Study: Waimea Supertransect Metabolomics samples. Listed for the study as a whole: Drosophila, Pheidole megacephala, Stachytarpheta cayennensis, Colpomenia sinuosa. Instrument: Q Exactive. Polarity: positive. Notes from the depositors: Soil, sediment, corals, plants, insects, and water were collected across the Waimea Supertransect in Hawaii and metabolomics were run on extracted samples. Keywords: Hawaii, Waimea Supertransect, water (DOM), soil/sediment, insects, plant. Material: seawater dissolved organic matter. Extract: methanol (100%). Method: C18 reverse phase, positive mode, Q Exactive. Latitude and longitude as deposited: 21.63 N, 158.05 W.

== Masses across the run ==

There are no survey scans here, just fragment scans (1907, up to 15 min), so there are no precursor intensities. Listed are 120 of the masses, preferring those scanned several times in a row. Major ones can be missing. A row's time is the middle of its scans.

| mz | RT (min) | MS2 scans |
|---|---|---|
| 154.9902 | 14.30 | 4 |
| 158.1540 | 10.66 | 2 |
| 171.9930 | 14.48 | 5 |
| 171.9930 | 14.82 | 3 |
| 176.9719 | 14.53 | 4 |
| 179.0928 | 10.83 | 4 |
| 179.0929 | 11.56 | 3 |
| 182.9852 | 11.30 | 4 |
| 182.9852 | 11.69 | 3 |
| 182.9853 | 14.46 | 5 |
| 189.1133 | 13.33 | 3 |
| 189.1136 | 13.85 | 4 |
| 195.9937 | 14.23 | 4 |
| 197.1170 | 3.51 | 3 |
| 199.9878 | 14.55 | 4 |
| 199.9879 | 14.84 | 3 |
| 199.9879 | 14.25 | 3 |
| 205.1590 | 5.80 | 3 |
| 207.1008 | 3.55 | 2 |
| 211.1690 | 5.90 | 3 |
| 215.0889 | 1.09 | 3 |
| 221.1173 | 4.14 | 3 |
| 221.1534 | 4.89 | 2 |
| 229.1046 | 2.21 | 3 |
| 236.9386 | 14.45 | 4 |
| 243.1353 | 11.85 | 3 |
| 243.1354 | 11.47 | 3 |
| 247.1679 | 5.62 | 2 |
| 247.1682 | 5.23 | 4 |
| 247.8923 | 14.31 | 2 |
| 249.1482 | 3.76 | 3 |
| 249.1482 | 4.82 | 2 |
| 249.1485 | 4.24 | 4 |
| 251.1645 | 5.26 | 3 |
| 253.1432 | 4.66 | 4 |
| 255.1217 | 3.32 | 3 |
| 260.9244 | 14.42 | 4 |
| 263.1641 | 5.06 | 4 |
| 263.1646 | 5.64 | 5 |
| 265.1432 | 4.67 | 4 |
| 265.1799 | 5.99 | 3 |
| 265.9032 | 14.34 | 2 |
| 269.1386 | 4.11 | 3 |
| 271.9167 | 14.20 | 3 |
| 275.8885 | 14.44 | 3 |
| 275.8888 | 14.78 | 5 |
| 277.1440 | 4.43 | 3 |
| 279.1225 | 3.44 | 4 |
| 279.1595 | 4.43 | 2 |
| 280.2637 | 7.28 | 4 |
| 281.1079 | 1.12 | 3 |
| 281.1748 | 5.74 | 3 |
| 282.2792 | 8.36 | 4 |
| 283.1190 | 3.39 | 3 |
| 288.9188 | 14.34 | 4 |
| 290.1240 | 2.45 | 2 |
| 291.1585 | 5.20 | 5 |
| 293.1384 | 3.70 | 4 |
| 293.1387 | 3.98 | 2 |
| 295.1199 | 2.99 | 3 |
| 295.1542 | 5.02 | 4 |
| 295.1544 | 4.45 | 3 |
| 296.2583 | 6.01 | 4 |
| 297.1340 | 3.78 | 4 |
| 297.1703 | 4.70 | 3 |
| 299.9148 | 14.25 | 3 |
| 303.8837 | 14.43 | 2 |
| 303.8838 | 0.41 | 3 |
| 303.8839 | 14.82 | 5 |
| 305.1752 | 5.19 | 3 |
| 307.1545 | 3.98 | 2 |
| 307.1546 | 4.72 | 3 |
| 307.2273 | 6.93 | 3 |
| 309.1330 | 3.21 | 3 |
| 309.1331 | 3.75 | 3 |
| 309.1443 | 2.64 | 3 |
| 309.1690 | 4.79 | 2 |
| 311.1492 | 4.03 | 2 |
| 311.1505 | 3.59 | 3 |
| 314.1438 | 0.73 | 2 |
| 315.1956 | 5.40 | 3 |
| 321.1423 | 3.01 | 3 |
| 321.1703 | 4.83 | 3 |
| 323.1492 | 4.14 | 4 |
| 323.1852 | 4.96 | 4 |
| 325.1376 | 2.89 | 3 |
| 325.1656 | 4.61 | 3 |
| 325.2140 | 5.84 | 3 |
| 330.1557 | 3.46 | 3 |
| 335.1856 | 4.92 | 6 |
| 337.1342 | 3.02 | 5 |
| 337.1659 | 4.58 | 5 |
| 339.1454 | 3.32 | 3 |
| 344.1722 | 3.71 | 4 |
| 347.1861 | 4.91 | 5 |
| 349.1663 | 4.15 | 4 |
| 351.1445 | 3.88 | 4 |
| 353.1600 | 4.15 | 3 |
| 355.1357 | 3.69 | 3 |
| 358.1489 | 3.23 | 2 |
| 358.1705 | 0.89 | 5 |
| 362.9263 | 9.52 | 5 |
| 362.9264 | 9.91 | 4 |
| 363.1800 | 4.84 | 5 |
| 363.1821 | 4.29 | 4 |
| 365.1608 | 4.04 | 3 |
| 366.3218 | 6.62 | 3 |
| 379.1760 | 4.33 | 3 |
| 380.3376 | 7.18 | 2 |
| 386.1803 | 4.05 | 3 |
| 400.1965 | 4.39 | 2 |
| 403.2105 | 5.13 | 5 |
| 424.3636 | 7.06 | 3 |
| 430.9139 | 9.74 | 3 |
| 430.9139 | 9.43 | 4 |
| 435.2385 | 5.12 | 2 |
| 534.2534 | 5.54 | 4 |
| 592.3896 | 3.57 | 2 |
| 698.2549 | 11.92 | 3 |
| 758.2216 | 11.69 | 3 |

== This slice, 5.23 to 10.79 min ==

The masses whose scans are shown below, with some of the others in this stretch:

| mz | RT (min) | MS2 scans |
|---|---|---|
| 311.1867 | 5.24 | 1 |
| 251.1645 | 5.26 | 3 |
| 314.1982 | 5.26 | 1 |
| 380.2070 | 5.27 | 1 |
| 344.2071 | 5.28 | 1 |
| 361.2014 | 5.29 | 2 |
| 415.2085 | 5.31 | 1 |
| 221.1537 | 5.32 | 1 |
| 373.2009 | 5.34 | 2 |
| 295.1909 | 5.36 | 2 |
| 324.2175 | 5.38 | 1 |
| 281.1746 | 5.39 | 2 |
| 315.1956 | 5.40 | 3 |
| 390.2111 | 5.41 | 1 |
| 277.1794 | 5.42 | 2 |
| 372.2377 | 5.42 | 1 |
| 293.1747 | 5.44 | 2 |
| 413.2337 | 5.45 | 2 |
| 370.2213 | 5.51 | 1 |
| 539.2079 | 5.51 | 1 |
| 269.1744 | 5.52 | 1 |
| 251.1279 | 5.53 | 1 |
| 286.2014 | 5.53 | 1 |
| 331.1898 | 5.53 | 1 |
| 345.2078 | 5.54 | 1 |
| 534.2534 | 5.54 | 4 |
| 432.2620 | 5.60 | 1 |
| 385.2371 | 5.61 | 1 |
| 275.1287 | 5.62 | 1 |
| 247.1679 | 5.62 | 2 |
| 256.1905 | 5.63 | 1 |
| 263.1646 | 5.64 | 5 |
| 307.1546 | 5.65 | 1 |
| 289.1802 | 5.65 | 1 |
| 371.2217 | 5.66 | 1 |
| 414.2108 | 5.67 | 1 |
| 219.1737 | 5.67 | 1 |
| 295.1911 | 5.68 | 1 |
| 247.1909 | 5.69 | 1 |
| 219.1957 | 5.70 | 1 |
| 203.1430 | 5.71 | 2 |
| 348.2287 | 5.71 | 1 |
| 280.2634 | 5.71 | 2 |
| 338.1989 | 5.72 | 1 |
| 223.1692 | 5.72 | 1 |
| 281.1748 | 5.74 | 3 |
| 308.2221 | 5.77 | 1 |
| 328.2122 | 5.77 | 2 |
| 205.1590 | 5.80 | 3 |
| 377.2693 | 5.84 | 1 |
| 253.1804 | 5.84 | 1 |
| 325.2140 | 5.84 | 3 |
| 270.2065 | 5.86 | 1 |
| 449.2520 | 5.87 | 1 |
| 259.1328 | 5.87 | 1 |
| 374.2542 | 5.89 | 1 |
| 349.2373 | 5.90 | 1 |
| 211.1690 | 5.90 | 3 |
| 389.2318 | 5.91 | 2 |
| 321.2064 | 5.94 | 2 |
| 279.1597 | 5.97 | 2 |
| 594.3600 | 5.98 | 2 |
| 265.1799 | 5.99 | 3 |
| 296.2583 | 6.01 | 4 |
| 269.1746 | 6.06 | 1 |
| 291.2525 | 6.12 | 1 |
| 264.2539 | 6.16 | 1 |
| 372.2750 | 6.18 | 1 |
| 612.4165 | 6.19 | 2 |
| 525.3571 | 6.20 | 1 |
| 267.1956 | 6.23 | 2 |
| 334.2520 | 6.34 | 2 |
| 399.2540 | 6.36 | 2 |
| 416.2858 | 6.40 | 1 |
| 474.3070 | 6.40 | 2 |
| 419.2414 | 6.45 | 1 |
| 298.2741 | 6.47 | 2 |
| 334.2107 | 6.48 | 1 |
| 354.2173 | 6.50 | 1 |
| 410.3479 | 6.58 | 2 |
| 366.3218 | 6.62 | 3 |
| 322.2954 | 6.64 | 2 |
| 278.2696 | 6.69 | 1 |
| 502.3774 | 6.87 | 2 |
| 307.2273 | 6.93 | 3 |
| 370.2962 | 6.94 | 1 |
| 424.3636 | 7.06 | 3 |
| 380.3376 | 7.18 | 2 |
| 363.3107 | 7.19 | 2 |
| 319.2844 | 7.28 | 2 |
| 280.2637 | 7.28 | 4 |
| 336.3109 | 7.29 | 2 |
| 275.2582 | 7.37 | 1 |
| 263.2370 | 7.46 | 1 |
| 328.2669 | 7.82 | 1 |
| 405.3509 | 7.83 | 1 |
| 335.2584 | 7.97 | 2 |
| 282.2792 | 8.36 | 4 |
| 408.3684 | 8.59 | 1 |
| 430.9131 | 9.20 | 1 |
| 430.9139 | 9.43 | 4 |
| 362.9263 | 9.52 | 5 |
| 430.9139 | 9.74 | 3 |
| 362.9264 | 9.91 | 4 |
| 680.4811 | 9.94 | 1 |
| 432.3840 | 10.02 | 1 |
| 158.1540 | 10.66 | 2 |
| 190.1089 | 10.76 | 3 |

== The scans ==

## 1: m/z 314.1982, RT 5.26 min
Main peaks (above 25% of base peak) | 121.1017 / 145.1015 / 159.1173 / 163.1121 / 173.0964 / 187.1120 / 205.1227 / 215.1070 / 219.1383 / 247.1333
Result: Likely formula C16H24O5 ([M+NH4]+, ion C16H28NO5+). Estimated probability 0.94.
Annotated peaks: 247.1333 = C15H19O3+; 219.1383 = C14H19O2+; 215.1070 = C14H15O2+; 205.1227 = C13H17O2+; 187.1120 = C13H15O+; 163.1121 = C11H15O+; 159.1173 = C12H15+; 145.1015 = C11H13+; 121.1017 = C9H13+

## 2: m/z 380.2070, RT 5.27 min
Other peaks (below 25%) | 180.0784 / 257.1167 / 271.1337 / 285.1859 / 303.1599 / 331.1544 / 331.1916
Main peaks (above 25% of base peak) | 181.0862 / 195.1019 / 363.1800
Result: Likely formula C20H26O6 ([M+NH4]+, ion C20H30NO6+). Estimated probability 0.99.
Annotated peaks: 331.1544 = C19H23O5+; 303.1599 = C18H23O4+ loss of C2H7NO2; 285.1859 = C19H25O2+ loss of CH5NO4; 271.1337 = C17H19O3+; 195.1019 = C11H15O3+; 181.0862 = C10H13O3+; 180.0784 = C10H12O3+•
Structure candidates for C20H26O6 [M+NH4]+, most likely first: COc1cc(CCc2cc(OC)c(OC)c(OC)c2)cc(OC)c1OC: 0.12; other: 0.88

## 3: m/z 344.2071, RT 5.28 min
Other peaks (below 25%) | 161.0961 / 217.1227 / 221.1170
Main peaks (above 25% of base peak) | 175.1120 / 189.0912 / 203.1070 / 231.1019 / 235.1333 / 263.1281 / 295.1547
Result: Likely formula C17H26O6 ([M+NH4]+, ion C17H30NO6+). Estimated probability 0.95.
Annotated peaks: 295.1547 = C16H23O5+; 263.1281 = C15H19O4+; 235.1333 = C14H19O3+; 231.1019 = C14H15O3+; 217.1227 = C14H17O2+; 189.0912 = C12H13O2+; 175.1120 = C12H15O+; 161.0961 = C11H13O+

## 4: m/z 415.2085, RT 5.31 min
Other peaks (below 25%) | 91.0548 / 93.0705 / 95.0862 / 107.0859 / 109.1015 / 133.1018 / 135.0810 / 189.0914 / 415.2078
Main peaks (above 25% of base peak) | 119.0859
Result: Likely formula C22H32O6 ([M+Na]+, ion C22H32NaO6+). Estimated probability 0.95.
Annotated peaks: 415.2078 = precursor; 189.0914 = C12H13O2+; 135.0810 = C9H11O+; 133.1018 = C10H13+; 119.0859 = C9H11+; 109.1015 = C8H13+; 107.0859 = C8H11+; 95.0862 = C7H11+; 93.0705 = C7H9+; 91.0548 = C7H7+
Structure candidates for C22H32O6 [M+Na]+, most likely first: CC(=O)OC1(C)C(OC(=O)C2(C)OC2C)CCC2(C)CC(=O)C(=C(C)C)CC21: 0.07; COC1=CC(C)C2CC3OC(O)CC4C(C)C5OCOC5C(C2(C)C1=O)C34C: 0.06; Nigakilactone B, COC1=CC(C)C2CC3OC(=O)CC4C(C)C(OC)C(O)C(C2(C)C1=O)C34C: 0.05; other: 0.82

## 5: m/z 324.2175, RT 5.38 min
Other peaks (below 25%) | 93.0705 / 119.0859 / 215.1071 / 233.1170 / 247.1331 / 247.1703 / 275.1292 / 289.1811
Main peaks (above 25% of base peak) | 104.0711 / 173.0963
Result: Composition C18H30NO4+; not identified further. Estimated probability 1.00.
Annotated peaks: 289.1811 = C18H25O3+ loss of H2O + NH3; 247.1703 = C16H23O2+ loss of C2H7NO2; 247.1331 = C15H19O3+; 173.0963 = C12H13O+; 119.0859 = C9H11+; 104.0711 = C4H10NO2+; 93.0705 = C7H9+

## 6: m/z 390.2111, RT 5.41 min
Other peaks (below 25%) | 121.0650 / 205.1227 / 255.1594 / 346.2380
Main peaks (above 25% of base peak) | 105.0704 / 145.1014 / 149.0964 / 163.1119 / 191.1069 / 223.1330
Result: Small ions: 145.1014 C11H13+, 105.0704 C8H9+. Ranked ion formulas (unconfirmed): C18H32NO8+, score 0.36. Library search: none. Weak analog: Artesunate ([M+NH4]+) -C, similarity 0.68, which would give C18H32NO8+.

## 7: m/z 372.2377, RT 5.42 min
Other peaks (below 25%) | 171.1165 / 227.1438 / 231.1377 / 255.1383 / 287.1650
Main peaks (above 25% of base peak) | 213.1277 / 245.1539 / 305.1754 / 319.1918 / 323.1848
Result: Tentative composition C19H34NO6+. Estimated probability 0.81.
Annotated peaks: 319.1918 = C19H27O4+ loss of 2 H2O + NH3; 305.1754 = C18H25O4+; 287.1650 = C18H23O3+; 255.1383 = C17H19O2+; 245.1539 = C16H21O2+; 227.1438 = C16H19O+
Structure candidates for C19H30O6 [M+NH4]+, most likely first: Pestalotiopsin J, COC1C=C(C)CC(OC(C)=O)C23OC(OC)C(C1O)C2CC3(C)C: 0.14; Pestalotiopsin C, COC1C=C(C)CC(OC(C)=O)C23OC(O)C(C1OC)C2CC3(C)C: 0.13; other: 0.73

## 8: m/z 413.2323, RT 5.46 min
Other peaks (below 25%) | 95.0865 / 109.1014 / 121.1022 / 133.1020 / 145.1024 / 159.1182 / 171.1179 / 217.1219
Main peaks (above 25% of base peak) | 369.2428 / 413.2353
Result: Composition C25H33O5+; not identified further. Estimated probability 0.99.
Annotated peaks: 413.2353 = precursor; 369.2428 = C24H33O3+ loss of CO2; 171.1179 = C13H15+; 159.1182 = C12H15+; 145.1024 = C11H13+; 133.1020 = C10H13+; 121.1022 = C9H13+; 109.1014 = C8H13+; 95.0865 = C7H11+

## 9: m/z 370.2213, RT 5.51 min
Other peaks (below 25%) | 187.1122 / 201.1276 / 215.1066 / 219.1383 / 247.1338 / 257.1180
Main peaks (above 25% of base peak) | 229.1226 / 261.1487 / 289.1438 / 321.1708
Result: Likely formula C19H28O6 ([M+NH4]+, ion C19H32NO6+). Estimated probability 0.97.
Annotated peaks: 321.1708 = C18H25O5+; 289.1438 = C17H21O4+; 261.1487 = C16H21O3+; 257.1180 = C16H17O3+; 219.1383 = C14H19O2+; 201.1276 = C14H17O+; 187.1122 = C13H15O+

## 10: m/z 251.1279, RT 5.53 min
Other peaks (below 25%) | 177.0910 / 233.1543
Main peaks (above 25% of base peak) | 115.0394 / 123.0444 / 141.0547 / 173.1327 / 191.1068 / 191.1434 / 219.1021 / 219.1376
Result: Likely formula C14H18O4 ([M+H]+, ion C14H19O4+). Estimated probability 0.83.
Annotated peaks: 219.1021 = C13H15O3+ loss of CH4O; 191.1068 = C12H15O2+ loss of C2H4O2; 177.0910 = C11H13O2+ loss of C3H6O2; 173.1327 = C13H17+ loss of CH2O4; 141.0547 = C7H9O3+; 123.0444 = C7H7O2+; 115.0394 = C5H7O3+

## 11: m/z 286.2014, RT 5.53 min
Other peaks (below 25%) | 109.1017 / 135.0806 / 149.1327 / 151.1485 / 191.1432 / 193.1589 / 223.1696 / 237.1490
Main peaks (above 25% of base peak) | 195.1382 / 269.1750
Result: Composition C15H28NO4+; not identified further. Estimated probability 1.00.
Annotated peaks: 269.1750 = C15H25O4+ loss of NH3; 237.1490 = C14H21O3+; 223.1696 = C14H23O2+ loss of CH5NO2; 195.1382 = C12H19O2+ loss of C3H9NO2; 193.1589 = C13H21O+ loss of C2H7NO3; 191.1432 = C13H19O+; 151.1485 = C11H19+; 149.1327 = C11H17+; 135.0806 = C9H11O+; 109.1017 = C8H13+

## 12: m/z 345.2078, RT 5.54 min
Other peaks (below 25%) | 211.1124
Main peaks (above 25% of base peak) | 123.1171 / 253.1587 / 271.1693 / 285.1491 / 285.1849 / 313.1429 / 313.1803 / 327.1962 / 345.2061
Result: Composition C21H29O4+; not identified further. Estimated probability 1.00.
Annotated peaks: 345.2061 = precursor; 327.1962 = C21H27O3+ loss of H2O; 313.1803 = C20H25O3+ loss of CH4O; 285.1491 = C18H21O3+ loss of C3H8O; 211.1124 = C15H15O+; 123.1171 = C9H15+

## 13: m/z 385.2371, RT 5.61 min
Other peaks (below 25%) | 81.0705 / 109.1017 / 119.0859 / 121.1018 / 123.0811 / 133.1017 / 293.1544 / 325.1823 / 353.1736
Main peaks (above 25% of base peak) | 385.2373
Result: Composition C24H33O4+; not identified further. Estimated probability 1.00.
Annotated peaks: 385.2373 = precursor; 325.1823 = C21H25O3+ loss of C3H8O; 133.1017 = C10H13+; 123.0811 = C8H11O+; 121.1018 = C9H13+; 119.0859 = C9H11+; 109.1017 = C8H13+; 81.0705 = C6H9+
Structure candidates, most likely first: Resibufogenin, CC12CCC(O)CC1CCC1C2CCC2(C)C(c3ccc(=O)oc3)CC3OC312 as [M+H]+: 0.16; Macrolactin A, CC1CCCC=CC=CC(O)CC(O)CC=CC=CC(O)CC=CC=CC(=O)O1 as [M+H-H2O]+: 0.06; Dehydrocholic acid, CC(CCC(=O)O)C1CCC2C3C(=O)CC4CC(=O)CCC4(C)C3CC(=O)C12C as [M+H-H2O]+: 0.04; other: 0.74

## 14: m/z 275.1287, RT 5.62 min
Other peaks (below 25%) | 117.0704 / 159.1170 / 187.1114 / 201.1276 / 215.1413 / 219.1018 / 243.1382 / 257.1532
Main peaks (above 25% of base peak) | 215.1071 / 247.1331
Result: Composition C16H19O4+; not identified further. Estimated probability 0.99.
Annotated peaks: 247.1331 = C15H19O3+ loss of CO; 219.1018 = C13H15O3+ loss of C3H4O; 215.1071 = C14H15O2+ loss of C2H4O2; 201.1276 = C14H17O+ loss of C2H2O3; 159.1170 = C12H15+; 117.0704 = C9H9+

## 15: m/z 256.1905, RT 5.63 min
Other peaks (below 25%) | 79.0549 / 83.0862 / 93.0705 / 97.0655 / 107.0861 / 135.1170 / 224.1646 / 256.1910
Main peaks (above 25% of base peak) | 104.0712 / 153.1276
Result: Likely formula C14H25NO3 ([M+H]+, ion C14H26NO3+). Estimated probability 0.92.
Annotated peaks: 256.1910 = precursor; 224.1646 = C13H22NO2+ loss of CH4O; 153.1276 = C10H17O+; 135.1170 = C10H15+; 107.0861 = C8H11+; 104.0712 = C4H10NO2+; 97.0655 = C6H9O+; 93.0705 = C7H9+; 83.0862 = C6H11+; 79.0549 = C6H7+
Structure candidates for C14H25NO3 [M+H]+, most likely first: CCCCCCCC=CC(=O)NC(C)C(=O)OC (in silico): 0.15; other: 0.85

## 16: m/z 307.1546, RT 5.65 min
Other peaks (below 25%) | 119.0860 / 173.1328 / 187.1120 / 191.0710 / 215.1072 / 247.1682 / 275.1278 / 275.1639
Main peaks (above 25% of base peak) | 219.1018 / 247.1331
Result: Likely formula C17H22O5 ([M+H]+, ion C17H23O5+). Estimated probability 0.84.
Annotated peaks: 247.1331 = C15H19O3+ loss of C2H4O2; 219.1018 = C13H15O3+ loss of C4H8O2; 215.1072 = C14H15O2+ loss of C3H8O3

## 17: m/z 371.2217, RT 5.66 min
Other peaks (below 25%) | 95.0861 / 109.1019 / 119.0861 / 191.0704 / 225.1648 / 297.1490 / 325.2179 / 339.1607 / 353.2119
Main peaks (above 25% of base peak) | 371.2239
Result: Composition C23H31O4+; not identified further. Estimated probability 0.94.
Annotated peaks: 371.2239 = precursor; 353.2119 = C23H29O3+ loss of H2O; 325.2179 = C22H29O2+ loss of CH2O2; 297.1490 = C19H21O3+ loss of C4H10O; 225.1648 = C17H21+; 191.0704 = C11H11O3+; 119.0861 = C9H11+; 109.1019 = C8H13+; 95.0861 = C7H11+

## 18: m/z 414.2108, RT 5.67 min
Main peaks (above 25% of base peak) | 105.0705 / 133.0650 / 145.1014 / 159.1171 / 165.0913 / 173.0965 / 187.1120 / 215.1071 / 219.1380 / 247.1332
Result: Small ions: 159.1171 C12H15+, 145.1014 C11H13+, 105.0705 C8H9+. Ranked ion formulas (unconfirmed): C20H32NO8+, score 0.16; C24H32NO3S+, score 0.10. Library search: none. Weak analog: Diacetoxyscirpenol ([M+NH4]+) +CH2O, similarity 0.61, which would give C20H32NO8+.

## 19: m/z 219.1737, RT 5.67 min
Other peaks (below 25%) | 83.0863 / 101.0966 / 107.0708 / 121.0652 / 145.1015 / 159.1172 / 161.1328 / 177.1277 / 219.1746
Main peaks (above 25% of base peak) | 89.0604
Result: Composition C15H23O+; not identified further. Some main peaks are unassigned, so the spectrum may be mixed.

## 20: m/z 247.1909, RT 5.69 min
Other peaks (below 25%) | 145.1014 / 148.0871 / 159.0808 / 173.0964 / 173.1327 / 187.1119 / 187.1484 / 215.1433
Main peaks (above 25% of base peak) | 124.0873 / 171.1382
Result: Tentative composition C13H27O4+. Another ion of the same compound would help confirm this.

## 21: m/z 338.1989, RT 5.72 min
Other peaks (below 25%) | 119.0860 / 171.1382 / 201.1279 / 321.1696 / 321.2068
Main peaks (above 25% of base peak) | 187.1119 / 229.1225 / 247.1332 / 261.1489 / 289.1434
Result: Small ions: 119.0860 C9H11+. No formula scored well. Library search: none.

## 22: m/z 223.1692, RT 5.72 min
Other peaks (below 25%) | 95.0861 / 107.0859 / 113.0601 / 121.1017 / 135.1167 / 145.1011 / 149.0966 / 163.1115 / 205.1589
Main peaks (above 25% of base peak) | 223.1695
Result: Likely formula C14H22O2 ([M+H]+, ion C14H23O2+). Estimated probability 0.74.
Annotated peaks: 223.1695 = precursor; 205.1589 = C14H21O+ loss of H2O; 163.1115 = C11H15O+ loss of C3H8O; 149.0966 = C10H13O+ loss of C4H10O; 145.1011 = C11H13+; 135.1167 = C10H15+ loss of C4H8O2; 121.1017 = C9H13+; 113.0601 = C6H9O2+; 107.0859 = C8H11+; 95.0861 = C7H11+

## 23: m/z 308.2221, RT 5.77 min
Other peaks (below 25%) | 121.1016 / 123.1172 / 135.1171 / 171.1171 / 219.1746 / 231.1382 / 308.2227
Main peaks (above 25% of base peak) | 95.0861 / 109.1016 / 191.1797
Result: Composition C18H30NO3+; not identified further. Estimated probability 0.99.
Annotated peaks: 308.2227 = precursor; 231.1382 = C15H19O2+; 219.1746 = C15H23O+ loss of C3H7NO2; 191.1797 = C14H23+; 135.1171 = C10H15+; 123.1172 = C9H15+; 121.1016 = C9H13+; 109.1016 = C8H13+; 95.0861 = C7H11+

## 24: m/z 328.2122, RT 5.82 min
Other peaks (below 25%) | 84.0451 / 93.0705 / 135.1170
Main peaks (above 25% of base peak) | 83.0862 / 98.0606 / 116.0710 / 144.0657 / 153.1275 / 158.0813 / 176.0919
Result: Composition C17H30NO5+; not identified further. Estimated probability 1.00.
Annotated peaks: 176.0919 = C7H14NO4+; 158.0813 = C7H12NO3+; 153.1275 = C10H17O+; 144.0657 = C6H10NO3+; 135.1170 = C10H15+; 116.0710 = C5H10NO2+; 98.0606 = C5H8NO+; 93.0705 = C7H9+; 84.0451 = C4H6NO+; 83.0862 = C6H11+

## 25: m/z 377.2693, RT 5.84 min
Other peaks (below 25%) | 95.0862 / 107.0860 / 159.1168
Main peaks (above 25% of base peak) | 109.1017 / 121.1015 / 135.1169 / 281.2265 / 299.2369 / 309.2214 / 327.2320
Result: Likely formula C23H36O4 ([M+H]+, ion C23H37O4+). Estimated probability 0.83.
Annotated peaks: 327.2320 = C22H31O2+; 309.2214 = C22H29O+; 281.2265 = C21H29+; 159.1168 = C12H15+; 135.1169 = C10H15+; 121.1015 = C9H13+; 109.1017 = C8H13+; 107.0860 = C8H11+; 95.0862 = C7H11+

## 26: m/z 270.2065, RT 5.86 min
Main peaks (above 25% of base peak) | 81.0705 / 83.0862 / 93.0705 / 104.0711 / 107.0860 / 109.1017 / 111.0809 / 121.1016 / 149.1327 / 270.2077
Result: Composition C15H28NO3+; not identified further. Estimated probability 1.00.
Annotated peaks: 270.2077 = precursor; 149.1327 = C11H17+; 121.1016 = C9H13+; 111.0809 = C7H11O+; 109.1017 = C8H13+; 107.0860 = C8H11+; 104.0711 = C4H10NO2+; 93.0705 = C7H9+; 83.0862 = C6H11+; 81.0705 = C6H9+

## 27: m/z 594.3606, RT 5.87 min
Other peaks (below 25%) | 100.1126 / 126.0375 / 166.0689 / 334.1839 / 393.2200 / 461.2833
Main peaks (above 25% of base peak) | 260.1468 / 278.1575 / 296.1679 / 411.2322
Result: Small ions: 100.1126 C6H14N+. No formula scored well. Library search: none.

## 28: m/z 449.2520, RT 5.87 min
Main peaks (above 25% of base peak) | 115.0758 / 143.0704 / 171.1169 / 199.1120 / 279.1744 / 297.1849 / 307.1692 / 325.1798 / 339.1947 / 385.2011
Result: Small ions: 171.1169 C13H15+, 115.0758 C6H11O2+. No formula scored well. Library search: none.

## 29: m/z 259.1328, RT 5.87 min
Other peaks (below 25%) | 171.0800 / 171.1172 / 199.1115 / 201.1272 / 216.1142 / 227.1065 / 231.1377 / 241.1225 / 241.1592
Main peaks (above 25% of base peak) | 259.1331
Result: Composition C16H19O3+; not identified further.

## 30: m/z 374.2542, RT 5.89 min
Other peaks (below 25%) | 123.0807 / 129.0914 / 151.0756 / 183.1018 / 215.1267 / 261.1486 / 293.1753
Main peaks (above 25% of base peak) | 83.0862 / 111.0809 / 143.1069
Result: Likely formula C19H32O6 ([M+NH4]+, ion C19H36NO6+). Estimated probability 0.96.
Annotated peaks: 293.1753 = C17H25O4+; 261.1486 = C16H21O3+; 151.0756 = C9H11O2+; 143.1069 = C8H15O2+; 123.0807 = C8H11O+; 111.0809 = C7H11O+; 83.0862 = C6H11+

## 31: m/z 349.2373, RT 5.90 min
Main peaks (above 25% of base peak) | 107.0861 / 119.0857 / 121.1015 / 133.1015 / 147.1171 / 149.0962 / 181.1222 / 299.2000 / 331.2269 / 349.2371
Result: Composition C21H33O4+; not identified further. Estimated probability 0.99.
Annotated peaks: 349.2371 = precursor; 331.2269 = C21H31O3+ loss of H2O; 181.1222 = C11H17O2+; 149.0962 = C10H13O+; 147.1171 = C11H15+; 133.1015 = C10H13+; 121.1015 = C9H13+; 119.0857 = C9H11+; 107.0861 = C8H11+

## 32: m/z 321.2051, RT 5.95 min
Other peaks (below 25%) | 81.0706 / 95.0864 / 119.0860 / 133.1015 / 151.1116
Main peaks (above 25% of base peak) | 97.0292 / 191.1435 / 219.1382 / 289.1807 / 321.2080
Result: Composition C19H29O4+; not identified further. Estimated probability 1.00.
Annotated peaks: 321.2080 = precursor; 289.1807 = C18H25O3+ loss of CH4O; 219.1382 = C14H19O2+; 191.1435 = C13H19O+; 151.1116 = C10H15O+; 133.1015 = C10H13+; 119.0860 = C9H11+; 97.0292 = C5H5O2+; 95.0864 = C7H11+; 81.0706 = C6H9+

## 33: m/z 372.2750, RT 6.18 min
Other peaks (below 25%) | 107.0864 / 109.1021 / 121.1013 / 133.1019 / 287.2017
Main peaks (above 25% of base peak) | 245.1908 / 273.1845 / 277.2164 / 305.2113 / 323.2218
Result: Likely formula C20H34O5 ([M+NH4]+, ion C20H38NO5+). Estimated probability 0.90.
Annotated peaks: 323.2218 = C19H31O4+; 305.2113 = C19H29O3+; 287.2017 = C19H27O2+; 277.2164 = C18H29O2+; 245.1908 = C17H25O+; 133.1019 = C10H13+; 121.1013 = C9H13+; 109.1021 = C8H13+; 107.0864 = C8H11+

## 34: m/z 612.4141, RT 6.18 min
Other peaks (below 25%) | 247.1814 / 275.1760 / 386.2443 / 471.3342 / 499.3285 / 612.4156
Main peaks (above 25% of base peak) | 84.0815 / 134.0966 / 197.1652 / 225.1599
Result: Small ions: 134.0966 C9H12N+, 84.0815 C5H10N+. No formula scored well. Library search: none.

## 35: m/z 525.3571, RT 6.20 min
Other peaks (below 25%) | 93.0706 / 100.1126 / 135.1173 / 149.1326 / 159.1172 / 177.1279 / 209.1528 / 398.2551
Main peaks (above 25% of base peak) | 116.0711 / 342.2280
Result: Small ions: 159.1172 C12H15+, 149.1326 C11H17+, 135.1173 C10H15+, 116.0711 C5H10NO2+, 100.1126 C6H14N+, 93.0706 C7H9+. No formula scored well. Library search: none.

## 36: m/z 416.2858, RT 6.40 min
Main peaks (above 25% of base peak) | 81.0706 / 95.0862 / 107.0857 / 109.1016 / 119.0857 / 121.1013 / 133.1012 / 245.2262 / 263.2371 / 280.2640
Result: Small ions: 133.1012 C10H13+, 121.1013 C9H13+, 119.0857 C9H11+, 109.1016 C8H13+, 107.0857 C8H11+, 95.0862 C7H11+, 81.0706 C6H9+. No formula scored well. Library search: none.

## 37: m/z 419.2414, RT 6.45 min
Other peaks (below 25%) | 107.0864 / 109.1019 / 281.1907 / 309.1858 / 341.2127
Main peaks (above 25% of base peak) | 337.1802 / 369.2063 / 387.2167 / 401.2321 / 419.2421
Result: Mass differences fit H2O to 401.2321, CH4O to 387.2167. Small ions: 109.1019 C8H13+, 107.0864 C8H11+. Ranked ion formulas (unconfirmed): C22H36NaO6+, score 0.14. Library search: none.

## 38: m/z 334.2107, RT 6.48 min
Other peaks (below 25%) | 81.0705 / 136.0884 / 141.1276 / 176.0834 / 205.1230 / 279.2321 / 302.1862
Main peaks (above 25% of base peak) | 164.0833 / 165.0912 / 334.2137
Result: Small ions: 81.0705 C6H9+. No formula scored well. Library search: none.

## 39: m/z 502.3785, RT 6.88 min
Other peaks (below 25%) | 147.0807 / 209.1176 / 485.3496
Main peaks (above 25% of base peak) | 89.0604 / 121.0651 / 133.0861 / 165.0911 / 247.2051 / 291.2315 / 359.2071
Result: Small ions: 121.0651 C8H9O+, 89.0604 C4H9O2+. No formula scored well. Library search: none.

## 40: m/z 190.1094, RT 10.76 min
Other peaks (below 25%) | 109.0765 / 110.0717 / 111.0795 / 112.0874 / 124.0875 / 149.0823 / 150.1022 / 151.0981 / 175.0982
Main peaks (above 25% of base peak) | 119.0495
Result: Tentative composition C9H12N5+. This scan alone may not settle the call. Some main peaks are unassigned, so the spectrum may be mixed.

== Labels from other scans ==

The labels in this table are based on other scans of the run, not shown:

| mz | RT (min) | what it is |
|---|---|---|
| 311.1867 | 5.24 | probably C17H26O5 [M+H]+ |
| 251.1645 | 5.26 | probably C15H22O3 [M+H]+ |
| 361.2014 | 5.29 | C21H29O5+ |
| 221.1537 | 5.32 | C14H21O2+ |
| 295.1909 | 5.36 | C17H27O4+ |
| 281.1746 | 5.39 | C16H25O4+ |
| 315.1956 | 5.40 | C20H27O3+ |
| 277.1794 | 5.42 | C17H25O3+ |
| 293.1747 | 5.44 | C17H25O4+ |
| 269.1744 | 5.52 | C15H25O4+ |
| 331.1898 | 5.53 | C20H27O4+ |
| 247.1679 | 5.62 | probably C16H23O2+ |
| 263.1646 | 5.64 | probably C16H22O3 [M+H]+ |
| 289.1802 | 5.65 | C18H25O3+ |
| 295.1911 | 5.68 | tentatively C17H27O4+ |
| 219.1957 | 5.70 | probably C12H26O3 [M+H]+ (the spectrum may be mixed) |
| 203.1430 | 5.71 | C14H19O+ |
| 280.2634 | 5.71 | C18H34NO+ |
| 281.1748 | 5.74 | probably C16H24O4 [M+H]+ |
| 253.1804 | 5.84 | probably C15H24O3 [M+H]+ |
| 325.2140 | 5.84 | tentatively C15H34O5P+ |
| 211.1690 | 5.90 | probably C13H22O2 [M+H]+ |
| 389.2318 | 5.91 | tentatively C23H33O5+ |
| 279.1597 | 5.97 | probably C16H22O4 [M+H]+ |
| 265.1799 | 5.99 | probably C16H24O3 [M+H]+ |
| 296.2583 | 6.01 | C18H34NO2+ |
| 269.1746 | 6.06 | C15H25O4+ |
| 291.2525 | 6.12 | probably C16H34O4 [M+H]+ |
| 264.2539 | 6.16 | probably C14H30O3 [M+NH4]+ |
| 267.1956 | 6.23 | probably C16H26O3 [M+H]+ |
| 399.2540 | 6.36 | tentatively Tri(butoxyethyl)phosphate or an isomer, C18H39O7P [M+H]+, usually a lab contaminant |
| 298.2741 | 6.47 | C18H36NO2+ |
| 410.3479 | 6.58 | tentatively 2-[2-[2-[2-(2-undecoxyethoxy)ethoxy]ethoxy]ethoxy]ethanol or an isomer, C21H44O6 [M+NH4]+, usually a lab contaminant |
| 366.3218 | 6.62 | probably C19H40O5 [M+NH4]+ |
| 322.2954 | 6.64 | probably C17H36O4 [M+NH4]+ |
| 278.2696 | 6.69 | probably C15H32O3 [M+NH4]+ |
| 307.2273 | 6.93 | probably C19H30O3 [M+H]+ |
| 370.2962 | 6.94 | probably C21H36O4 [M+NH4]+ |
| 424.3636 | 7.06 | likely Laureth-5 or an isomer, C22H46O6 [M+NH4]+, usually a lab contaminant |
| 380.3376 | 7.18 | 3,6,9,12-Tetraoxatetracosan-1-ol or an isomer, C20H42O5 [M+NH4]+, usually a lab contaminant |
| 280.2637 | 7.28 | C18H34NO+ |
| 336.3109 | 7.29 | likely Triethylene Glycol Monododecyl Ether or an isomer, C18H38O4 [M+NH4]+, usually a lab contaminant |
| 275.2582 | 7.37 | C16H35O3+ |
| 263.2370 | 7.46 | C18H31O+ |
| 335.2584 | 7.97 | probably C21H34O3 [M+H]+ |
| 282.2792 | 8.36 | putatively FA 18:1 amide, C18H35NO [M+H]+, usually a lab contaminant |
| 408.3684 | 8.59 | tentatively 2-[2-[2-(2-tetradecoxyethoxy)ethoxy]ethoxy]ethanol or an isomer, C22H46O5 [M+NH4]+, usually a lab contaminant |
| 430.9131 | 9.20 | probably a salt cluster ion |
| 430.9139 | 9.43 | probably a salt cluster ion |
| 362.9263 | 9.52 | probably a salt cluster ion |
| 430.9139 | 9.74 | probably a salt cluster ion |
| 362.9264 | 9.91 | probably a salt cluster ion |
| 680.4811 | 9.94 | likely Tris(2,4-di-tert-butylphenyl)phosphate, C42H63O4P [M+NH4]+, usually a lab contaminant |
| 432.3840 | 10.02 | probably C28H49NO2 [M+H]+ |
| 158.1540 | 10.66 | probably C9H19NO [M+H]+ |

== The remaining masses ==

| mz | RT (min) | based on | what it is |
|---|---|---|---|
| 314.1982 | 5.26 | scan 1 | probably C16H24O5 [M+NH4]+ |
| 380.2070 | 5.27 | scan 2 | probably C20H26O6 [M+NH4]+ |
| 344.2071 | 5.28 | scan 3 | probably C17H26O6 [M+NH4]+ |
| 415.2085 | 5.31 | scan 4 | probably C22H32O6 [M+Na]+ |
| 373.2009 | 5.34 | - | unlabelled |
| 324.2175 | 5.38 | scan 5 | C18H30NO4+ |
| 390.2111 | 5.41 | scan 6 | unlabelled |
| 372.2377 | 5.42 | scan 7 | tentatively C19H34NO6+ |
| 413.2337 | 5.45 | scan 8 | C25H33O5+ |
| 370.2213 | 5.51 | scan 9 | probably C19H28O6 [M+NH4]+ |
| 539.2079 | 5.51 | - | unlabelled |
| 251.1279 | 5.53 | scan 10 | probably C14H18O4 [M+H]+ |
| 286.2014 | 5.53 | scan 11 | C15H28NO4+ |
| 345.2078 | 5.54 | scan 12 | C21H29O4+ |
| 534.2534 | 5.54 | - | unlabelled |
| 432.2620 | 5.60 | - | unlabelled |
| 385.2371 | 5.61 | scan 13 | C24H33O4+ |
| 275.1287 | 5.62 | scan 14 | C16H19O4+ |
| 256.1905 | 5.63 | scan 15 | probably C14H25NO3 [M+H]+ |
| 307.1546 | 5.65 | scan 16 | probably C17H22O5 [M+H]+ |
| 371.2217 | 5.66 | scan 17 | C23H31O4+ |
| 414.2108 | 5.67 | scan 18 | unlabelled |
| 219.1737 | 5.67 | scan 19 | probably C15H23O+ (the spectrum may be mixed) |
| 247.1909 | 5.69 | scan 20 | tentatively C13H27O4+ |
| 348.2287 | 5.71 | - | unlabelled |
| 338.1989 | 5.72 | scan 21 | unlabelled |
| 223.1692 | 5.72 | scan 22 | probably C14H22O2 [M+H]+ |
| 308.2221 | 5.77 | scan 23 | C18H30NO3+ |
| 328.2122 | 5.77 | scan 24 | C17H30NO5+ |
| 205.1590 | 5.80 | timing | probably [M+H-H2O]+ of the molecule that gives 223.1692 (C14H22O2) |
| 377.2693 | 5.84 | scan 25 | probably C23H36O4 [M+H]+ |
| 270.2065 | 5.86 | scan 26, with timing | probably [M+NH4]+ of the molecule that gives 253.1804 (C15H24O3) |
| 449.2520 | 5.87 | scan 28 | unlabelled |
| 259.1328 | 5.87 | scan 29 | probably C16H19O3+ |
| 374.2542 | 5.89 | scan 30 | probably C19H32O6 [M+NH4]+ |
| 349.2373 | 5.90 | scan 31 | C21H33O4+ |
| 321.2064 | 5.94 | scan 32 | C19H29O4+ |
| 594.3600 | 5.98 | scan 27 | unlabelled |
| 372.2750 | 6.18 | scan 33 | probably C20H34O5 [M+NH4]+ |
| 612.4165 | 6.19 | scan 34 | unlabelled |
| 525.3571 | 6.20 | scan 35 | unlabelled |
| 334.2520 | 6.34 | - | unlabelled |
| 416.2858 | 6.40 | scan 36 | unlabelled |
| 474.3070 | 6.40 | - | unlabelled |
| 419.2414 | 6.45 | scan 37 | unlabelled |
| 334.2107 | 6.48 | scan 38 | unlabelled |
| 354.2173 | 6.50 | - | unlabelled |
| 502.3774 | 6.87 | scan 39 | unlabelled |
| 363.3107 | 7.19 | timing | probably [M+H]+ of the molecule that gives 380.3376 (3,6,9,12-Tetraoxatetracosan-1-ol or an isomer), usually a lab contaminant |
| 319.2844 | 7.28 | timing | probably [M+H]+ of the molecule that gives 336.3109 (likely Triethylene Glycol Monododecyl Ether or an isomer), usually a lab contaminant |
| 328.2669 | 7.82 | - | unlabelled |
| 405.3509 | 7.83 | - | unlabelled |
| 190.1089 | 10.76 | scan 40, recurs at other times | tentatively C9H12N5+ (the spectrum may be mixed) (perhaps background, or a peak's tail) |

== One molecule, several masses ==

- At 5.72 min, 2 masses probably come from one molecule, C14H22O2: 223.1692 [M+H]+ and 205.1590 [M+H-H2O]+.
- At 5.84 min, 2 masses probably come from one molecule, C15H24O3: 253.1804 [M+H]+ and 270.2065 [M+NH4]+.
- At 7.18 min, 2 masses probably come from one molecule, 3,6,9,12-Tetraoxatetracosan-1-ol or an isomer (C20H42O5), usually a lab contaminant: 380.3376 [M+NH4]+ and 363.3107 [M+H]+.
- At 7.29 min, 2 masses probably come from one molecule, likely Triethylene Glycol Monododecyl Ether or an isomer (C18H38O4), usually a lab contaminant: 336.3109 [M+NH4]+ and 319.2844 [M+H]+.